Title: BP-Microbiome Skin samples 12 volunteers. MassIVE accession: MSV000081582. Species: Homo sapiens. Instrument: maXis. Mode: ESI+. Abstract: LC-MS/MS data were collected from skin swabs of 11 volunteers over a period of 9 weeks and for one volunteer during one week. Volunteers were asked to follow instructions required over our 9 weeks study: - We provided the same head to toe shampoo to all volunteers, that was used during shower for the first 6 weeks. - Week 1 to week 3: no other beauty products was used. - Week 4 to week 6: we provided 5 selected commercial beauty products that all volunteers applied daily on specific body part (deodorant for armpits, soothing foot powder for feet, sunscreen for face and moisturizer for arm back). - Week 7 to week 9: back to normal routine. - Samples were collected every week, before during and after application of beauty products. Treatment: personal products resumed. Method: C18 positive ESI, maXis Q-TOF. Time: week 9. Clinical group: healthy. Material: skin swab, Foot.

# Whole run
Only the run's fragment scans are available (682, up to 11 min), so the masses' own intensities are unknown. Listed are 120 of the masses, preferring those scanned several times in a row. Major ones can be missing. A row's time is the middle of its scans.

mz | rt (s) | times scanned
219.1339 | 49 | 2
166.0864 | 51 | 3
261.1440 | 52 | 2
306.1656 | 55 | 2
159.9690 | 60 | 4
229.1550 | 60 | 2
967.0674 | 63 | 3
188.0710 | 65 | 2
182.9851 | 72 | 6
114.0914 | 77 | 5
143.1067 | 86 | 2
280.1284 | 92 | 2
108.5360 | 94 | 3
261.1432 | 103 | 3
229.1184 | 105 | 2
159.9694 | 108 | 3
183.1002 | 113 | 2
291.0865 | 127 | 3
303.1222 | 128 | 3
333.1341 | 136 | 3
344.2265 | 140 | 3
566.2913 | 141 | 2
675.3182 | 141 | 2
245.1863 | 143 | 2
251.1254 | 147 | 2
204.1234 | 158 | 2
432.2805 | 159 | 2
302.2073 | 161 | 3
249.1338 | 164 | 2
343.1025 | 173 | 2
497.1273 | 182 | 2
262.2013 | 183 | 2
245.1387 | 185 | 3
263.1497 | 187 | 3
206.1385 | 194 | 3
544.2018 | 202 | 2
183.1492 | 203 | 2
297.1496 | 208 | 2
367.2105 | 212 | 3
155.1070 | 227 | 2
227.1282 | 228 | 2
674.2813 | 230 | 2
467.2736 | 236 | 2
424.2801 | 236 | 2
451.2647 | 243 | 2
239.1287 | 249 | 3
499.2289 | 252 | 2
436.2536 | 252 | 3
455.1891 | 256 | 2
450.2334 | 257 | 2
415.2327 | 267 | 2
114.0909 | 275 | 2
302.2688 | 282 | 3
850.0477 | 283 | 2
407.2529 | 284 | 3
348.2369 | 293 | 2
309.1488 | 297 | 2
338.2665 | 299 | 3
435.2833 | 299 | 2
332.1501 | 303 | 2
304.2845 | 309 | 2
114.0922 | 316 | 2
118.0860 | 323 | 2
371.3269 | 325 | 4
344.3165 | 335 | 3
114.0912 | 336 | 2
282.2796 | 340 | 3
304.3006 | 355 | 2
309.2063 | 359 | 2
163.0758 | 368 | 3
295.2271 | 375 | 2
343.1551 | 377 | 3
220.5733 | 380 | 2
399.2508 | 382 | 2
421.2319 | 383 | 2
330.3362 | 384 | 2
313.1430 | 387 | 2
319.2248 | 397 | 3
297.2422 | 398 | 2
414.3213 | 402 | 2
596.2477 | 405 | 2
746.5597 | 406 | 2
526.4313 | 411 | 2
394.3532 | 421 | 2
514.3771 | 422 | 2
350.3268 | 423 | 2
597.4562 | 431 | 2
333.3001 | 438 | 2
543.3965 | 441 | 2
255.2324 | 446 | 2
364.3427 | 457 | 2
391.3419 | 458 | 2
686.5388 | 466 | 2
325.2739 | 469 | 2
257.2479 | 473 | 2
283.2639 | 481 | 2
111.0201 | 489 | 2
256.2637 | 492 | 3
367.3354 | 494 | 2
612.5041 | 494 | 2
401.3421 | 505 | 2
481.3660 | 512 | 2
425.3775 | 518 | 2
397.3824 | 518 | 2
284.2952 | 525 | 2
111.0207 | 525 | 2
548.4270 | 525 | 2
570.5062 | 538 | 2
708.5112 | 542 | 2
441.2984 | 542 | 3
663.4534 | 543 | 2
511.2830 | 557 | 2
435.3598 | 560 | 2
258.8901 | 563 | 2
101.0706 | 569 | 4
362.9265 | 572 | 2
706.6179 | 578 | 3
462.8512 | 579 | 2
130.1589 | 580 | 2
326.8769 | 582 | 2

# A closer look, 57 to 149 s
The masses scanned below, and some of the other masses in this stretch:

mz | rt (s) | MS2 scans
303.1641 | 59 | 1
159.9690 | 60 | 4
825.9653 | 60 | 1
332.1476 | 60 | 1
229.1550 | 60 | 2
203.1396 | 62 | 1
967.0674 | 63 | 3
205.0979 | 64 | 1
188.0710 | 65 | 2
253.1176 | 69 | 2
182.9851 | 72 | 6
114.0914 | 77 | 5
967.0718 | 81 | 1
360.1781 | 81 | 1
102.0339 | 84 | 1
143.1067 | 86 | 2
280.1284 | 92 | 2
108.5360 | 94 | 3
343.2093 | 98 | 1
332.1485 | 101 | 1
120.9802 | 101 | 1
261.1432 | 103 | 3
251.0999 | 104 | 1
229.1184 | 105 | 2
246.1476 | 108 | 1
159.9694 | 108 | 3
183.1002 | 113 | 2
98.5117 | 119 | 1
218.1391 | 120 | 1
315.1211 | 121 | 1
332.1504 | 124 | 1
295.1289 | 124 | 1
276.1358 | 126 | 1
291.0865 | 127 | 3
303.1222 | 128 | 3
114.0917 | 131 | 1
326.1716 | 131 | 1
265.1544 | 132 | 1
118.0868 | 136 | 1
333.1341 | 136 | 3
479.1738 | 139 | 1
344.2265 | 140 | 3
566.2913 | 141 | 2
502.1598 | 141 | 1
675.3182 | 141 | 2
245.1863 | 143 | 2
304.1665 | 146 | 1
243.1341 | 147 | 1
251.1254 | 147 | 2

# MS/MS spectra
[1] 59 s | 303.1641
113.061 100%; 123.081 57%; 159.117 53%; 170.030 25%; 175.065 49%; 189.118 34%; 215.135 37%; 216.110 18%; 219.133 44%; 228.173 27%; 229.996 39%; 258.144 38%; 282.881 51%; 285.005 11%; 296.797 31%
Neutral losses: CH3NO to 258.144. By mass alone: 159.117 C12H15+, 113.061 C6H9O2+. No formula scored well. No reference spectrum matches.

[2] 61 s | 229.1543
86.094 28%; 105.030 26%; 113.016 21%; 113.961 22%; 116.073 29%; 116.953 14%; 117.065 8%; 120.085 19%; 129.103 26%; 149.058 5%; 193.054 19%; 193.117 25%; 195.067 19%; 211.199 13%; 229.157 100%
By mass alone: 129.103 C6H13N2O+, 117.065 C4H9N2O2+. No formula scored well. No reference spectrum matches.

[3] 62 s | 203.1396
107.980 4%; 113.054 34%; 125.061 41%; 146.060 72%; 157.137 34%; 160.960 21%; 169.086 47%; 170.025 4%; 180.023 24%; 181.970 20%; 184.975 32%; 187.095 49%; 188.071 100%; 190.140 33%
Ion formula C9H19N2O3+; adduct and structure open. This scan alone may not settle the call. Some main peaks are unassigned, so the spectrum may be mixed.

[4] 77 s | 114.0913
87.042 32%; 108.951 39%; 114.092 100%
Ion formula C6H12NO+; adduct and structure open. This scan alone may not settle the call.

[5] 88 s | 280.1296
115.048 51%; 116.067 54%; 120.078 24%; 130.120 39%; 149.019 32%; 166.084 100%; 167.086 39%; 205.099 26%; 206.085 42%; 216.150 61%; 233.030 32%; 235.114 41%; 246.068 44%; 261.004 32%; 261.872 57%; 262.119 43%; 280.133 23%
Neutral losses: H2O to 262.119, C2H5NO2 to 205.099. No formula scored well. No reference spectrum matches.

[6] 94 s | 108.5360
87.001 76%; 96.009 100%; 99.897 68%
Likely inorganic or metal-containing ion. This scan alone may not settle the call. (p = 0.61)

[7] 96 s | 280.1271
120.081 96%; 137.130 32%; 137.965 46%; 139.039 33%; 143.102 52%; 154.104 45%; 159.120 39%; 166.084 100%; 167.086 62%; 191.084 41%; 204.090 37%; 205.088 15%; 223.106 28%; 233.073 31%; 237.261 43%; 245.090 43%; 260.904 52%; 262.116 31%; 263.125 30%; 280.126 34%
Neutral losses: H2O to 262.116, H2O + NH3 to 245.090. By mass alone: 120.081 C8H10N+. No formula scored well. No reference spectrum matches.

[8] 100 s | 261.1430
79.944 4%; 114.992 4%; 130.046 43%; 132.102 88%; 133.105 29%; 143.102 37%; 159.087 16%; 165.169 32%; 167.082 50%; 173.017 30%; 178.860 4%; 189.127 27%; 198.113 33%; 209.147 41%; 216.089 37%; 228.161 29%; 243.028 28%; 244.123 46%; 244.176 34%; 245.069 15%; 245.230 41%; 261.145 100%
Ion formula C11H21N2O5+; adduct and structure open. This scan alone may not settle the call. Some main peaks are unassigned, so the spectrum may be mixed.

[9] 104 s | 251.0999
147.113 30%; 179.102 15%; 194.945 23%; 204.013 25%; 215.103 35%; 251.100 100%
[M+Na]+ of C10H16N2O4; a weak lead is Pyroglutamylvaline, CC(C)C(NC(=O)C1CCC(=O)N1)C(=O)O or something close to it. This ion alone may not settle the call. (p = 0.52).
Assigned peaks:
- 179.102 = C6H15N2O4+ (loss of C4HNa)
- 215.103 = C9H15N2O4+ (loss of CHNa)
- 251.100 = C10H16N2NaO4+ precursor

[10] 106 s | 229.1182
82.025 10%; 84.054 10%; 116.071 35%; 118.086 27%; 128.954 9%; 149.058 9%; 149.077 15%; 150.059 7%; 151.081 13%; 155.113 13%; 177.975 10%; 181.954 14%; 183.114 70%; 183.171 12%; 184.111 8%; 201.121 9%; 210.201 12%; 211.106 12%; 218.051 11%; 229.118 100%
Appears at about the same time as scan 9, and the two masses fit one molecule, C10H16N2O4, as [M+Na]+ there and [M+H]+ here. The ion is then C10H17N2O4+.
Assigned peaks:
- 116.071 = C5H10NO2+
- 118.086 = C5H12NO2+
- 183.114 = C9H15N2O2+ (loss of CH2O2)
- 201.121 = C9H17N2O3+ (loss of CO)
- 211.106 = C10H15N2O3+ (loss of H2O)
- 229.118 = C10H17N2O4+ precursor

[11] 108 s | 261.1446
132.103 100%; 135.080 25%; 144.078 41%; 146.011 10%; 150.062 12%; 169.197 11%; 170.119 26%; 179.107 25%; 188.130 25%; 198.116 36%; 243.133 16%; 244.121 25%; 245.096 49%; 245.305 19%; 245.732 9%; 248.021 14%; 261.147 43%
Best ion formula, uncertain: C11H21N2O5+.

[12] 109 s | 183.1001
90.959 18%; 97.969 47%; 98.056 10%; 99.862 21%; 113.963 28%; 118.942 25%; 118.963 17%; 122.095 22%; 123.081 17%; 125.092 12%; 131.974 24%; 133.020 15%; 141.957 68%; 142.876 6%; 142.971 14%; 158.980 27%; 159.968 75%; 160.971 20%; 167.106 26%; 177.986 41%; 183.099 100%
Best ion formula, uncertain: C10H15O3+. This scan alone may not settle the call. Some main peaks are unassigned, so the spectrum may be mixed.

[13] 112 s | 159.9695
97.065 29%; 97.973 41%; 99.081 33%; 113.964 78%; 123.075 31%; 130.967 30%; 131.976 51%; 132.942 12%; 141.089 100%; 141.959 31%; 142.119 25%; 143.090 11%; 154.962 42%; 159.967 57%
Neutral losses: H2O to 141.959, CH2O2 to 113.964. No formula scored well. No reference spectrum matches.

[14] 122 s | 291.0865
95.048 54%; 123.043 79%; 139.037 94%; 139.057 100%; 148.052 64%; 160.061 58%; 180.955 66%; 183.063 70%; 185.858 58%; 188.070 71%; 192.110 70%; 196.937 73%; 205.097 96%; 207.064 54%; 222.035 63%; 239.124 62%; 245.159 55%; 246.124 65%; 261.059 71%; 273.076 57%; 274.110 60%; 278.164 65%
Best ion formula, uncertain: C15H15O6+. Some main peaks are unassigned, so the spectrum may be mixed.

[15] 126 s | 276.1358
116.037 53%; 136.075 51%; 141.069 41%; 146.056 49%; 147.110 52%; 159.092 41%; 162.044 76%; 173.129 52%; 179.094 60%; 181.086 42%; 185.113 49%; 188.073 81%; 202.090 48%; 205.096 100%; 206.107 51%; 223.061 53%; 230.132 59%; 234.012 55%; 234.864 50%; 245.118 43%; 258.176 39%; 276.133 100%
Best ion formula, uncertain: C14H18N3O3+.

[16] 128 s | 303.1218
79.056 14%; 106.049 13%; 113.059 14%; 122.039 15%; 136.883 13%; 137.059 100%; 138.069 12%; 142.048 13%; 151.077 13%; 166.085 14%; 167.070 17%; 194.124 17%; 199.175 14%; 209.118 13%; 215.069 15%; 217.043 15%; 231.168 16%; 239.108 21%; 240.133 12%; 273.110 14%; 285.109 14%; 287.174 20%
Best ion formula, uncertain: C17H19O5+. (p = 0.54).
Assigned peaks:
- 113.059 = C6H9O2+
- 137.059 = C8H9O2+
- 151.077 = C9H11O2+
- 167.070 = C9H11O3+
- 215.069 = C13H11O3+ (loss of C4H8O2)
- 239.108 = C16H15O2+ (loss of CH2O2 + H2O)
- 273.110 = C16H17O4+ (loss of CH2O)
- 285.109 = C17H17O4+ (loss of H2O)

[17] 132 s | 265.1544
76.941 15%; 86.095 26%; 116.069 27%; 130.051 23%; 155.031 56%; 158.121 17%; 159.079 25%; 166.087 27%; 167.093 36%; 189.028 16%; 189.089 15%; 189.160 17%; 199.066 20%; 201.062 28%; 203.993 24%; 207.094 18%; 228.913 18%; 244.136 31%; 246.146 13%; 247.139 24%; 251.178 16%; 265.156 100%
Best ion formula, uncertain: C14H21N2O3+. This scan alone may not settle the call. Some main peaks are unassigned, so the spectrum may be mixed.

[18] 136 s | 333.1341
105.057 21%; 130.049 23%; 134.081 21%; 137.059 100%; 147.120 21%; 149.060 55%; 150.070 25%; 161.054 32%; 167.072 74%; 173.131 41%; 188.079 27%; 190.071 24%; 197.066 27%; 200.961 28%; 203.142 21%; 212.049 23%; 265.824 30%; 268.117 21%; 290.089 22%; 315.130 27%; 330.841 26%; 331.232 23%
The ion at 167.072 would be the monomer if this is a proton-bound dimer. By mass alone: 134.081 C5H12NO3+. No formula scored well. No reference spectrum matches.

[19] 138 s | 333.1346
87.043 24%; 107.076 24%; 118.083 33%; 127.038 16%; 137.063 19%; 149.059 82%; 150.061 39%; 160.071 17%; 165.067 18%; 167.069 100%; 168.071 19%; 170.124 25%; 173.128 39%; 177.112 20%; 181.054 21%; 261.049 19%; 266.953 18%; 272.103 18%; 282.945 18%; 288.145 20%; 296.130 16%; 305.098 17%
The ion at 167.069 would be the monomer if this is a proton-bound dimer. By mass alone: 87.043 C4H7O2+. No formula scored well. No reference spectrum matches.

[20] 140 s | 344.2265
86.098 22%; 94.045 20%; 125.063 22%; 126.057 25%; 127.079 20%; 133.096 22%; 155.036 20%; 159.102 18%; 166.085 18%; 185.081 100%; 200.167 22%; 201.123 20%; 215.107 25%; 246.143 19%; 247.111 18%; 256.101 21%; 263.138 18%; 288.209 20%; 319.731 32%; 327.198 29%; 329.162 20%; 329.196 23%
Ion formula C14H34NO8+; adduct and structure open. This scan alone may not settle the call. Some main peaks are unassigned, so the spectrum may be mixed.

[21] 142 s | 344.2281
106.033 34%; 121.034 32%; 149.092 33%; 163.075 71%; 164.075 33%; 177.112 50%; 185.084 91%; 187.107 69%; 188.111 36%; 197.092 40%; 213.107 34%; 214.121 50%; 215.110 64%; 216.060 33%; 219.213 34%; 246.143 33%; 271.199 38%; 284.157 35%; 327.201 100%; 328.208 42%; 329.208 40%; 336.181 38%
Ion formula C14H34NO8+; adduct and structure open. This scan alone may not settle the call. Some main peaks are unassigned, so the spectrum may be mixed.

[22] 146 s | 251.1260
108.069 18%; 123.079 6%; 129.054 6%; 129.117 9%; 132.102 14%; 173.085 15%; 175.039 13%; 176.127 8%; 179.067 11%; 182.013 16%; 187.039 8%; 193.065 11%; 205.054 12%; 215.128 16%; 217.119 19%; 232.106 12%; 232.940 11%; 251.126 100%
Best ion formula, uncertain: C12H20NaO4+. This scan alone may not settle the call.

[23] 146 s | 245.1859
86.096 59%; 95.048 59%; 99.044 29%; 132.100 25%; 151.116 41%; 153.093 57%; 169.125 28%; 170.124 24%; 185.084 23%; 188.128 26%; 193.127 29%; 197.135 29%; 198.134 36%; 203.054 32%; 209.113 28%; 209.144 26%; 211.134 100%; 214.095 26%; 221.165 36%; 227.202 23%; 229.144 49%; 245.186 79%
Ion formula C12H25N2O3+; adduct and structure open. This scan alone may not settle the call. Some main peaks are unassigned, so the spectrum may be mixed.

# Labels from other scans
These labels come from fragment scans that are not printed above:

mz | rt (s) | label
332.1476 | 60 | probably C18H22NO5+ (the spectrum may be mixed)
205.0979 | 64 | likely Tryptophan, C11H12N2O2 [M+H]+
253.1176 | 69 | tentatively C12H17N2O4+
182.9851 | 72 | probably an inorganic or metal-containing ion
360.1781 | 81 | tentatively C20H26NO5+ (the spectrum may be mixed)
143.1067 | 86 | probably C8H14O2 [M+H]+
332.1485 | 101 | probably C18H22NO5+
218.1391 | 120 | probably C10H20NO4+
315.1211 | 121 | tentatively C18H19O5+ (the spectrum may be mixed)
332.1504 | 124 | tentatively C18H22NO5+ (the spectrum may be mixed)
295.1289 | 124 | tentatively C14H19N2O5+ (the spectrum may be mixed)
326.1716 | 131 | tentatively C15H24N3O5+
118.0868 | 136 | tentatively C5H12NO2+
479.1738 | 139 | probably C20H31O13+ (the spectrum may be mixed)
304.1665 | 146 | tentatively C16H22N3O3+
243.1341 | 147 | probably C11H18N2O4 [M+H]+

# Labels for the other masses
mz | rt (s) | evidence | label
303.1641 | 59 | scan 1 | not assigned
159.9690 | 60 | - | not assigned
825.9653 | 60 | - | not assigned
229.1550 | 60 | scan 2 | not assigned
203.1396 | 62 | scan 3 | probably C9H19N2O3+ (the spectrum may be mixed)
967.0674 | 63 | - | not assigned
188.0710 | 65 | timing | probably [M+H-NH3]+ of the molecule that gives 205.0979 (likely Tryptophan)
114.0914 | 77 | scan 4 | probably C6H12NO+
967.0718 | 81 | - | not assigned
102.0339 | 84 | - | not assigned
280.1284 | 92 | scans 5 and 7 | not assigned
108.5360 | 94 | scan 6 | probably an inorganic or metal-containing ion
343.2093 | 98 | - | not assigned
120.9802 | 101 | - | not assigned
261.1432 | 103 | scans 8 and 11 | probably C11H21N2O5+ (the spectrum may be mixed)
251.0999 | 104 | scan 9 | tentatively Pyroglutamylvaline or an isomer, C10H16N2O4 [M+Na]+
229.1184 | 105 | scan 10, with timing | probably [M+H]+ of the molecule that gives 251.0999 (tentatively Pyroglutamylvaline or an isomer)
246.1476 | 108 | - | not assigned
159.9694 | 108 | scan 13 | not assigned
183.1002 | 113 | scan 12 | tentatively C10H15O3+ (the spectrum may be mixed)
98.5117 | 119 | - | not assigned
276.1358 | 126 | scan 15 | tentatively C14H18N3O3+
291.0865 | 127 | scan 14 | tentatively C15H15O6+ (the spectrum may be mixed)
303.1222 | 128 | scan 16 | tentatively C17H19O5+
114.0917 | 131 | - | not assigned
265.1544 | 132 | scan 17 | tentatively C14H21N2O3+ (the spectrum may be mixed)
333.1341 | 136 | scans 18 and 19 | not assigned
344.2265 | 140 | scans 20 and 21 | probably C14H34NO8+ (the spectrum may be mixed)
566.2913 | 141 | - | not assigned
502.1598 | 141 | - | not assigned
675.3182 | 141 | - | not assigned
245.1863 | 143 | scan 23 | probably C12H25N2O3+ (the spectrum may be mixed)
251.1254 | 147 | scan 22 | tentatively C12H20NaO4+

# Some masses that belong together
- At 64 s, 2 masses probably come from one molecule, likely Tryptophan (C11H12N2O2): 205.0979 [M+H]+ and 188.0710 [M+H-NH3]+.
- At 104 s, 2 masses probably come from one molecule, tentatively Pyroglutamylvaline or an isomer (C10H16N2O4): 251.0999 [M+Na]+ and 229.1184 [M+H]+.